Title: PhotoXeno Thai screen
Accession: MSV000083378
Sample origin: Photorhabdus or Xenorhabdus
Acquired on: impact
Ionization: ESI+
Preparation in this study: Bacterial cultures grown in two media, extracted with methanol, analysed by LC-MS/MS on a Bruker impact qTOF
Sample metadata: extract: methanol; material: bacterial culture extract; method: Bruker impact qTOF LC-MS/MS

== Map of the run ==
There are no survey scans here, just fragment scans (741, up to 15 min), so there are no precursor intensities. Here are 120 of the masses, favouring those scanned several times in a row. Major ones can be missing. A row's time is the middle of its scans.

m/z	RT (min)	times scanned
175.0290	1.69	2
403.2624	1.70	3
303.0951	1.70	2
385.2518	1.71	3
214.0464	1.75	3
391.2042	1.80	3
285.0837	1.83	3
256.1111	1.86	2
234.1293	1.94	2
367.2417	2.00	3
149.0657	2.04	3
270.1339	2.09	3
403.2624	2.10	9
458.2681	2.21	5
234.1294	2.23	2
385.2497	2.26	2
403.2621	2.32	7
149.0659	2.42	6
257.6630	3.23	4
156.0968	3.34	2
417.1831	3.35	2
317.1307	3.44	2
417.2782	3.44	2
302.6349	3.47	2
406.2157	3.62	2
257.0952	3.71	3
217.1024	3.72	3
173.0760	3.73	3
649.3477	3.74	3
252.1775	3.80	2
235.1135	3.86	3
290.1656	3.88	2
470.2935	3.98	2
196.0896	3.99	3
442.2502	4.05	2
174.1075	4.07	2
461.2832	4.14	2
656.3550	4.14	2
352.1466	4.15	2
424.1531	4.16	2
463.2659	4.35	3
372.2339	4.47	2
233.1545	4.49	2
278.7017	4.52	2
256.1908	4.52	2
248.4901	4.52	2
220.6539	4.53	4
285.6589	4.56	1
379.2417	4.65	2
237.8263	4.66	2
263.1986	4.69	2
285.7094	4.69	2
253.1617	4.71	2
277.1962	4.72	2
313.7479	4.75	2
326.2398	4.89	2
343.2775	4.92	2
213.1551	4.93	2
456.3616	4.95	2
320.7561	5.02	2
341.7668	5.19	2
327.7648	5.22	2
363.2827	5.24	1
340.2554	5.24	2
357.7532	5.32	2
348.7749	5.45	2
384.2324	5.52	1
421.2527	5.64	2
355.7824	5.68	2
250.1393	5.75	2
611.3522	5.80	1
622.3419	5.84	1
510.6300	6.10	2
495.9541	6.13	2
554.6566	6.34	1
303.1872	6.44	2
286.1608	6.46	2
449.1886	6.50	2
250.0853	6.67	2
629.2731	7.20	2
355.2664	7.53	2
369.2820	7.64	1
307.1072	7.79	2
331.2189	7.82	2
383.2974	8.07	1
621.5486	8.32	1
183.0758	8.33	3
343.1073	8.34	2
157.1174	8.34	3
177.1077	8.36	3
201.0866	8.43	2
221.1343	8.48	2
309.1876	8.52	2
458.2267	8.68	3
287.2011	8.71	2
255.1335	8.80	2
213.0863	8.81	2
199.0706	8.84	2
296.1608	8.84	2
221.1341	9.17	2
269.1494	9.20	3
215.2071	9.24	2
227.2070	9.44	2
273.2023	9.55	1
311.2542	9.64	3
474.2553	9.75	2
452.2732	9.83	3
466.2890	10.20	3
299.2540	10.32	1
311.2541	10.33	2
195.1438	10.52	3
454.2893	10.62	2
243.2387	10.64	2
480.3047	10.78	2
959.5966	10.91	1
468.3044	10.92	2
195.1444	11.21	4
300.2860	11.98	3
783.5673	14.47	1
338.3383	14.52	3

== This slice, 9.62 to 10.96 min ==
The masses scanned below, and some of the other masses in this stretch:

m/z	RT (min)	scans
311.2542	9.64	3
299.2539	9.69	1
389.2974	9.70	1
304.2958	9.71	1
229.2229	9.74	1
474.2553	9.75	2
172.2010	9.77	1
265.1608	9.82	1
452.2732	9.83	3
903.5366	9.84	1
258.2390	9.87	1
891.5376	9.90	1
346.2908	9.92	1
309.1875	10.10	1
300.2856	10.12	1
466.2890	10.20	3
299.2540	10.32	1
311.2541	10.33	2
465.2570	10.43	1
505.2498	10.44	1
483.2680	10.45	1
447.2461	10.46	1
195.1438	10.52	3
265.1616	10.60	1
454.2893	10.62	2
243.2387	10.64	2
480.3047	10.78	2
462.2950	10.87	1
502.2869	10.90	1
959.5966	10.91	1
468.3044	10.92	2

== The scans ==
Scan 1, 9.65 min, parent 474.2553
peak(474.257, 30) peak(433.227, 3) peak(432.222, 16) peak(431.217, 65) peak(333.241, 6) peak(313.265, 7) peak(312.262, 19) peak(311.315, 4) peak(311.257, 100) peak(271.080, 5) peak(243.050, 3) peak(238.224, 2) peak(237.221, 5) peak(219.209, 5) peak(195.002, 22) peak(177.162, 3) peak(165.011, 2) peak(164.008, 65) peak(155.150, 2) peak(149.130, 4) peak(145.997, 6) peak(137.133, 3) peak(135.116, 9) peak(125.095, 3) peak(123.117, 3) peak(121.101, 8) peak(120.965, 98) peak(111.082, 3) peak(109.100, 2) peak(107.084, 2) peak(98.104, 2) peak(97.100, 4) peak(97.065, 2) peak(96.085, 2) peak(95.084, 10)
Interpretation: Ion C21H42NNaO7P+, likely [M+Na]+ of C21H42NO7P; structure open. Likely class: Glycerophospholipids.
Fragment ions: 121.101 = C9H13+ | 135.116 = C10H15+ | 145.997 = C2H6NNaO3P+ | 237.221 = C16H29O+ | 431.217 = C19H37NaO7P+ (loss of C2H5N) | 474.257 = C21H42NNaO7P+ (precursor)

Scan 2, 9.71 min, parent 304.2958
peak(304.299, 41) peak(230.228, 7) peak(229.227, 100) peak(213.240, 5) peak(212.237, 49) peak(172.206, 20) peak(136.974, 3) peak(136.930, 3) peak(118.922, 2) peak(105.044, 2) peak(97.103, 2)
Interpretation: Best ion formula, uncertain: C21H38N+. This scan alone may not settle the call.

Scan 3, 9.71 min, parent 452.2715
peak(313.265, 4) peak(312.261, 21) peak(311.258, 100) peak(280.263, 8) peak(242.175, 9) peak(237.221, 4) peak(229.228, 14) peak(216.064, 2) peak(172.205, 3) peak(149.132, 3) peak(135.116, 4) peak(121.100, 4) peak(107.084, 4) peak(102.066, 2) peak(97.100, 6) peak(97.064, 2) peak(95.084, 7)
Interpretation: Appears at about the same time as scan 1, and together they fit one molecule, C21H42NO7P, as [M+Na]+ there and [M+H]+ here. lysophosphatidylethanolamine; LPE 16:1; C21H42NO7P; [M+H]+.
Fragment ions: 95.084 = C7H11+ | 97.100 = C7H13+ | 107.084 = C8H11+ | 121.100 = C9H13+ | 135.116 = C10H15+ | 242.175 = C13H24NO3+ | 280.263 = C18H34NO+ | 311.258 = C19H35O3+

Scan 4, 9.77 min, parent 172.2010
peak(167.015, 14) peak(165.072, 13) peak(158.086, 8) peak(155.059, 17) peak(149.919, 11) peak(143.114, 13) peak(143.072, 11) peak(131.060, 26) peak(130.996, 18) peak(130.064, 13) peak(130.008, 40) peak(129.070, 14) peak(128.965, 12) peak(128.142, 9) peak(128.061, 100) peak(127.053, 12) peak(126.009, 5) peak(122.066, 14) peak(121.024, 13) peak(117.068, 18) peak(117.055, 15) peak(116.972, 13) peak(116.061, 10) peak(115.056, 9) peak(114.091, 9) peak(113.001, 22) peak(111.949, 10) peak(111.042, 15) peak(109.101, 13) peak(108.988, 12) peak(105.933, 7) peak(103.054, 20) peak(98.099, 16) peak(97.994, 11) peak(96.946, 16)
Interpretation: No confident formula. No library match.

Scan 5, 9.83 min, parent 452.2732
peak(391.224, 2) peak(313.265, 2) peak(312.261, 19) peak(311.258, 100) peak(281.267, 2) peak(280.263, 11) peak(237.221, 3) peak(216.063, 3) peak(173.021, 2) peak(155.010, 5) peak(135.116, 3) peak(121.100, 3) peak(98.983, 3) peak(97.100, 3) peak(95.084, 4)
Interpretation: Appears at about the same time as scan 1, and the two masses fit one molecule, C21H42NO7P, as [M+Na]+ there and [M+H]+ here. Level 3: LPE 16:1 | C21H42NO7P | [M+H]+. Double-bond position and branching are not determined.
Fragment ions: 155.010 = C3H8O5P+ | 280.263 = C18H34NO+ | 311.258 = C19H35O3+

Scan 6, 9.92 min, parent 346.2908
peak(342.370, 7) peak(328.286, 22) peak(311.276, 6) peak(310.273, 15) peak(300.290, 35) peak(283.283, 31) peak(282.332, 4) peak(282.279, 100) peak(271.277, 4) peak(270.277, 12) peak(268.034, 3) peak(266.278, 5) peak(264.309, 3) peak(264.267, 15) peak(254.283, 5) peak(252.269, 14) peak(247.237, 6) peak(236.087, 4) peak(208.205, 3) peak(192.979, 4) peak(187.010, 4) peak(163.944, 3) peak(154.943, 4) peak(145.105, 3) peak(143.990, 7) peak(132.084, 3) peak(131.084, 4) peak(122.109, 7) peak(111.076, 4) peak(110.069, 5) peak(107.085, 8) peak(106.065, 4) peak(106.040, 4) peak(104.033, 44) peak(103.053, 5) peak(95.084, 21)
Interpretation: Tentative formulas, best first: C19H40NO4+ 0.57. The first would be C19H36O4 as [M+NH4]+. Under C19H40NO4+: fragments: 328.286 C19H38NO3+, 310.273 C19H36NO2+, 300.290 C18H38NO2+, 282.279 C18H36NO+, 270.277 C17H36NO+, 264.267 C18H34N+, 254.283 C17H36N+, 252.269 C17H34N+, 131.084 C10H11+, 107.085 C8H11+, 103.053 C8H7+, 95.084 C7H11+. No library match.

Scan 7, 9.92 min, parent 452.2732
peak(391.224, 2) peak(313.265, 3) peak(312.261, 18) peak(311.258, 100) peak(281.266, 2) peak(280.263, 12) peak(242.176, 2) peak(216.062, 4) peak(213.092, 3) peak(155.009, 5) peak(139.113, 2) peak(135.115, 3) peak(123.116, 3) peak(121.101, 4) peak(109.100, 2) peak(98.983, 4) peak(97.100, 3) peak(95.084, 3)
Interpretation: This mass peaks at the same time as that of scan 1, and together they fit one molecule, C21H42NO7P, as [M+Na]+ there and [M+H]+ here. [M+H]+ of LPE 16:1, C21H42NO7P (rule-based lipid annotation).
Fragment ions: 155.009 = C3H8O5P+ | 280.263 = C18H34NO+ | 311.258 = C19H35O3+

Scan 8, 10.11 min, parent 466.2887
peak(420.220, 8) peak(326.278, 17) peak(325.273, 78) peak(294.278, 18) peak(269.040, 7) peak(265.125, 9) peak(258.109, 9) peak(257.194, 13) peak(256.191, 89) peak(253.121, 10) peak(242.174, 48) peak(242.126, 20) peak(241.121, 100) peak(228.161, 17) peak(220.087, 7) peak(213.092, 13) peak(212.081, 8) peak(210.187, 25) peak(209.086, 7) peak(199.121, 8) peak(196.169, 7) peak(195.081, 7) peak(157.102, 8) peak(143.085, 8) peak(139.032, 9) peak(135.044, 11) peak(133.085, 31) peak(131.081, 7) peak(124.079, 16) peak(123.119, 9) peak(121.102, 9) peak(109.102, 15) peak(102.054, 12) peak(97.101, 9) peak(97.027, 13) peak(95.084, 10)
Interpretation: Fragments are those of a lysophosphatidylethanolamine. Mass fits LPE 17:1, C22H44NO7P, as [M+H]+.
Fragment ions: 95.084 = C7H11+ | 97.027 = C5H5O2+ | 97.101 = C7H13+ | 102.054 = C4H8NO2+ | 109.102 = C8H13+ | 121.102 = C9H13+ | 133.085 = C6H13O3+ | 135.044 = C8H7O2+ | 143.085 = C11H11+ | 157.102 = C12H13+ | 195.081 = C14H11O+ | 196.169 = C12H22NO+ | 213.092 = C14H13O2+ | 241.121 = C16H17O2+ | 242.174 = C13H24NO3+ | 256.191 = C14H26NO3+ | 258.109 = C8H21NO6P+ | 294.278 = C19H36NO+ | 325.273 = C20H37O3+

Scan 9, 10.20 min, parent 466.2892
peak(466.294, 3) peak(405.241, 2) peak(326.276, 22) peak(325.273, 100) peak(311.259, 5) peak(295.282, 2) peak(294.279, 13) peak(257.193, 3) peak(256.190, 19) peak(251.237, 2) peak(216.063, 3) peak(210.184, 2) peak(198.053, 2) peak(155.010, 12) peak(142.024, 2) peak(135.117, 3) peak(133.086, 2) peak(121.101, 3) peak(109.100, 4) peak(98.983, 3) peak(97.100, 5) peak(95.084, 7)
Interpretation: LPE 17:1, C22H44NO7P, [M+H]+; lysophosphatidylethanolamine by its class-specific fragments. Double-bond position and branching are not determined.
Fragment ions: 95.084 = C7H11+ | 97.100 = C7H13+ | 155.010 = C3H8O5P+ | 256.190 = C14H26NO3+ | 294.279 = C19H36NO+ | 311.259 = C19H35O3+ | 325.273 = C20H37O3+ | 466.294 = C22H45NO7P+ (precursor)

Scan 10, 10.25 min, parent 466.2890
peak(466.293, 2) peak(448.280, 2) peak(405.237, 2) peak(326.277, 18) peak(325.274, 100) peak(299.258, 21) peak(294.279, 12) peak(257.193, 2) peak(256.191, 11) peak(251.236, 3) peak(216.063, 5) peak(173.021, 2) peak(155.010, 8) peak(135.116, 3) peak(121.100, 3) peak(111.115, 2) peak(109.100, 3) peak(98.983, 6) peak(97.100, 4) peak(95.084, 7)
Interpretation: lysophosphatidylethanolamine; LPE 17:1; C22H44NO7P; [M+H]+.
Fragment ions: 95.084 = C7H11+ | 98.983 = H4O4P+ | 155.010 = C3H8O5P+ | 256.191 = C14H26NO3+ | 294.279 = C19H36NO+ | 299.258 = C18H35O3+ | 325.274 = C20H37O3+ | 466.293 = C22H45NO7P+ (precursor)

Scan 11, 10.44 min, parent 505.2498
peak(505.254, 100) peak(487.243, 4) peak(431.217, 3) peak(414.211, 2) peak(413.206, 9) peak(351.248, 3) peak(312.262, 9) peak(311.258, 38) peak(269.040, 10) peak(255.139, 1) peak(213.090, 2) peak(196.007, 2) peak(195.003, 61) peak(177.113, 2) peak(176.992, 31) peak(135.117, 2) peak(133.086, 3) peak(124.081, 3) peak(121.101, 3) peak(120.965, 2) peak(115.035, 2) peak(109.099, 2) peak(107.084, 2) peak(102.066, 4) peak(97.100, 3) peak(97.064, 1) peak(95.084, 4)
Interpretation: [M+Na]+ of LPG 16:1, C22H43O9P.
Fragment ions: 97.100 = C7H13+ | 121.101 = C9H13+ | 133.086 = C6H13O3+ | 311.258 = C19H35O3+ | 487.243 = C22H41NaO8P+ (loss of H2O) | 505.254 = C22H43NaO9P+ (precursor)

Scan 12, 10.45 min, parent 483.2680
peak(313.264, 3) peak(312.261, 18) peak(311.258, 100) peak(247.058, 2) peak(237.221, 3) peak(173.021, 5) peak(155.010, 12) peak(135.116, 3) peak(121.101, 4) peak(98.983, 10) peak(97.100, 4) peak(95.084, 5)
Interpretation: Appears at about the same time as scan 11, and the two masses fit one molecule, C22H43O9P, as [M+Na]+ there and [M+H]+ here. Tentatively the lipid LPG 16:1 (C22H43O9P, [M+H]+).
Fragment ions: 95.084 = C7H11+ | 98.983 = H4O4P+ | 311.258 = C19H35O3+

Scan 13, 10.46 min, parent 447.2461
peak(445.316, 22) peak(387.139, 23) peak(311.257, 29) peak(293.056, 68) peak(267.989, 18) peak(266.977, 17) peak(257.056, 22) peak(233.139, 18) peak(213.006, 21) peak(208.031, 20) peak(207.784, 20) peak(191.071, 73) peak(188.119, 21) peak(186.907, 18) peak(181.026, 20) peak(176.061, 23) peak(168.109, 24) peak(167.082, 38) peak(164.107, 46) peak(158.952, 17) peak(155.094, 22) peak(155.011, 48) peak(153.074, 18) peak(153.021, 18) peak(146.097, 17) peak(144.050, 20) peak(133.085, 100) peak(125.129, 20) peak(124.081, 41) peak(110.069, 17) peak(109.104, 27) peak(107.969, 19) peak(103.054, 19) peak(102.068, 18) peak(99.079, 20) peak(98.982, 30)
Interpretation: Best ion formula, uncertain: C22H40O7P+. Another ion of the same compound would help confirm this. Some main peaks are unassigned, so the spectrum may be mixed.

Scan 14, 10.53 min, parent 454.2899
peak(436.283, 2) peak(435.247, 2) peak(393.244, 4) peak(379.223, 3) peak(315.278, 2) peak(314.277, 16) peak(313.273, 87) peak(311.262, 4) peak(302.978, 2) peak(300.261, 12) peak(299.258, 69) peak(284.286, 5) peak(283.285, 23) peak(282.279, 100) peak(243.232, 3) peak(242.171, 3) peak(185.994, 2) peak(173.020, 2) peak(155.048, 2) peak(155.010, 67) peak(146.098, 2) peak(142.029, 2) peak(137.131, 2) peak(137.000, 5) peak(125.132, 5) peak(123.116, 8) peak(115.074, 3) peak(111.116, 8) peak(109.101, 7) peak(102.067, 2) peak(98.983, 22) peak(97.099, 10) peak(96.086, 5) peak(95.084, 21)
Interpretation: Lipid: LPE 16:0 (C21H44NO7P, [M+H]+).
Fragment ions: 95.084 = C7H11+ | 97.099 = C7H13+ | 98.983 = H4O4P+ | 109.101 = C8H13+ | 111.116 = C8H15+ | 123.116 = C9H15+ | 125.132 = C9H17+ | 137.000 = C3H6O4P+ | 155.010 = C3H8O5P+ | 282.279 = C18H36NO+ | 299.258 = C18H35O3+ | 313.273 = C19H37O3+

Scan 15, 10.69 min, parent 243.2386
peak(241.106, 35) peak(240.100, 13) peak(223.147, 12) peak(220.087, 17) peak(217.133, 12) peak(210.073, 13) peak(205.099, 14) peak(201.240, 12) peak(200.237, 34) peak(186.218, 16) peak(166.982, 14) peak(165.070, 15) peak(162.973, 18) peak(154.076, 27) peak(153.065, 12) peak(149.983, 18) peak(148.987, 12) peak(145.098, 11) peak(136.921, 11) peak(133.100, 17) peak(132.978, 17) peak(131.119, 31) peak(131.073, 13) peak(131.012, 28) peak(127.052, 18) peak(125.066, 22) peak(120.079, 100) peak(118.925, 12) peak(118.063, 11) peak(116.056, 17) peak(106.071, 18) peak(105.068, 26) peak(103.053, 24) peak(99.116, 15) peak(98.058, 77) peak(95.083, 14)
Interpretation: No confident formula. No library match.

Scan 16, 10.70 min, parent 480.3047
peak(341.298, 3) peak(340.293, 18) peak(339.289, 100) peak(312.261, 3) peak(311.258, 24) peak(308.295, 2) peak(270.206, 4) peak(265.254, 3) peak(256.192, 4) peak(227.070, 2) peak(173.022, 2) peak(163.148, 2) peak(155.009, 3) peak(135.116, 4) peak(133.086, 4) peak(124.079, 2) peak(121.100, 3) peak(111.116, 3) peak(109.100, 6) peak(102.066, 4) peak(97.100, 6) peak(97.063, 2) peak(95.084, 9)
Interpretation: Lipid: LPE 18:1 (C23H46NO7P, [M+H]+).
Fragment ions: 95.084 = C7H11+ | 97.100 = C7H13+ | 109.100 = C8H13+ | 133.086 = C6H13O3+ | 311.258 = C19H35O3+ | 339.289 = C21H39O3+

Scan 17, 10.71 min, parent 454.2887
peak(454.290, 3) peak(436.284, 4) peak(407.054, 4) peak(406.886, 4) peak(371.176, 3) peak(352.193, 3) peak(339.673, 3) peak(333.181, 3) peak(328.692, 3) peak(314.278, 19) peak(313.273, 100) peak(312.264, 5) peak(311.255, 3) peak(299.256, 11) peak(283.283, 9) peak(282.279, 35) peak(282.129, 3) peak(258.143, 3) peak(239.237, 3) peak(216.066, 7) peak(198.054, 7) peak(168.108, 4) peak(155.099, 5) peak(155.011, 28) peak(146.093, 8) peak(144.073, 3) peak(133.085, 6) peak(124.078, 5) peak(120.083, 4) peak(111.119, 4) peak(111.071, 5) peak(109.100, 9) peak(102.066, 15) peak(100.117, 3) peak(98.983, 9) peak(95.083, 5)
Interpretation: Level 3: LPE 16:0 | C21H44NO7P | [M+H]+.
Fragment ions: 98.983 = H4O4P+ | 109.100 = C8H13+ | 133.085 = C6H13O3+ | 282.279 = C18H36NO+ | 299.256 = C18H35O3+ | 313.273 = C19H37O3+ | 454.290 = C21H45NO7P+ (precursor)

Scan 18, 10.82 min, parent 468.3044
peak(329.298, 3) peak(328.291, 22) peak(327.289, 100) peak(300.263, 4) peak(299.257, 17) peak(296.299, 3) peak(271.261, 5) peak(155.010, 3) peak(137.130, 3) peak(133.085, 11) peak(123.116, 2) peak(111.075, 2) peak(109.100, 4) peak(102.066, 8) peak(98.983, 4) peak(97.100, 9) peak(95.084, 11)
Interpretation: Level 3: LPE 17:0 | C22H46NO7P | [M+H]+.
Fragment ions: 95.084 = C7H11+ | 97.100 = C7H13+ | 98.983 = H4O4P+ | 133.085 = C6H13O3+ | 271.261 = C17H35O2+ | 299.257 = C18H35O3+ | 327.289 = C20H39O3+

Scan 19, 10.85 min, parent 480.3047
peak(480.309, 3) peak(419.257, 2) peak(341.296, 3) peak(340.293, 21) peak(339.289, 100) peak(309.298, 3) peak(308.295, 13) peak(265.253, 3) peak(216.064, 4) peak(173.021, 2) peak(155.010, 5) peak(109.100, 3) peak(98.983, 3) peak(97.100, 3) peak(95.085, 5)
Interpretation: Fragments are those of a lysophosphatidylethanolamine. Mass fits LPE 18:1, C23H46NO7P, as [M+H]+.
Fragment ions: 95.085 = C7H11+ | 308.295 = C20H38NO+ | 339.289 = C21H39O3+ | 480.309 = C23H47NO7P+ (precursor)

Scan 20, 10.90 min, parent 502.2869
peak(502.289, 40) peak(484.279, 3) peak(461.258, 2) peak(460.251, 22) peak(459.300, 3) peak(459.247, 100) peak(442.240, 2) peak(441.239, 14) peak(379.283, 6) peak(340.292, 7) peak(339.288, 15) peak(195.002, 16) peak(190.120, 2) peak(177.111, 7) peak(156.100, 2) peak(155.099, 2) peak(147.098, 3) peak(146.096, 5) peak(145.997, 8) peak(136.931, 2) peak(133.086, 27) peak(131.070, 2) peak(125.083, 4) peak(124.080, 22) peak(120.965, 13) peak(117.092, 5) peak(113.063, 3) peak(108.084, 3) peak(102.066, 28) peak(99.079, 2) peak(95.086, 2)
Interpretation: Likely the lipid LPE 18:1 (C23H46NO7P, [M+Na]+).
Fragment ions: 117.092 = C6H13O2+ | 133.086 = C6H13O3+ | 145.997 = C2H6NNaO3P+ | 146.096 = C10H12N+ | 177.111 = C8H17O4+ | 441.239 = C21H39NaO6P+ (loss of C2H7NO) | 459.247 = C21H41NaO7P+ (loss of C2H5N) | 502.289 = C23H46NNaO7P+ (precursor)

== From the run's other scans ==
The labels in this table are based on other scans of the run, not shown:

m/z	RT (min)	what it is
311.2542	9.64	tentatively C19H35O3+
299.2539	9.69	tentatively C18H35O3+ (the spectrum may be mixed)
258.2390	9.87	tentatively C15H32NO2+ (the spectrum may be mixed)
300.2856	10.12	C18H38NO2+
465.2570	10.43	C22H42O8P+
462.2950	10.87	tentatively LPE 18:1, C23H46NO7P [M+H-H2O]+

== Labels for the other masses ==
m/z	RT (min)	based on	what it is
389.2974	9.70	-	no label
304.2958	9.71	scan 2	tentatively C21H38N+
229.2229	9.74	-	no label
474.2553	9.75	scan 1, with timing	probably [M+Na]+ of the molecule that gives 452.2732 (LPE 16:1)
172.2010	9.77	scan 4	no label
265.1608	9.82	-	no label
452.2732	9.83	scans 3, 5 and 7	LPE 16:1, C21H42NO7P [M+H]+
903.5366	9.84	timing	probably [2M+H]+ of the molecule that gives 452.2732 (LPE 16:1)
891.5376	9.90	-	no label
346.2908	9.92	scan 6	no label
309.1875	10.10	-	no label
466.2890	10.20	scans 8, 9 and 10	LPE 17:1, C22H44NO7P [M+H]+
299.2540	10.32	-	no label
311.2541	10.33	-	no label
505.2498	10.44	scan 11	LPG 16:1, C22H43O9P [M+Na]+
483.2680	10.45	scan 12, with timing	probably [M+H]+ of the molecule that gives 505.2498 (LPG 16:1)
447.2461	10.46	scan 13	tentatively C22H40O7P+ (the spectrum may be mixed)
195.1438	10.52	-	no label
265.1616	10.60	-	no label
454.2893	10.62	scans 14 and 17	LPE 16:0, C21H44NO7P [M+H]+
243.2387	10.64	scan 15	no label
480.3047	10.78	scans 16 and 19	LPE 18:1, C23H46NO7P [M+H]+
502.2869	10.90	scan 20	likely LPE 18:1, C23H46NO7P [M+Na]+
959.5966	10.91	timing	probably [2M+H]+ of the molecule that gives 462.2950 (tentatively LPE 18:1)
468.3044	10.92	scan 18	LPE 17:0, C22H46NO7P [M+H]+

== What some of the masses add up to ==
- At 9.83 min, 3 masses probably come from one molecule, LPE 16:1 (C21H42NO7P): 452.2732 [M+H]+, 474.2553 [M+Na]+ and 903.5366 [2M+H]+.
- At 10.44 min, 2 masses probably come from one molecule, LPG 16:1 (C22H43O9P): 505.2498 [M+Na]+ and 483.2680 [M+H]+.
- At 10.87 min, 2 masses probably come from one molecule, tentatively LPE 18:1 (C23H46NO7P): 462.2950 [M+H-H2O]+ and 959.5966 [2M+H]+.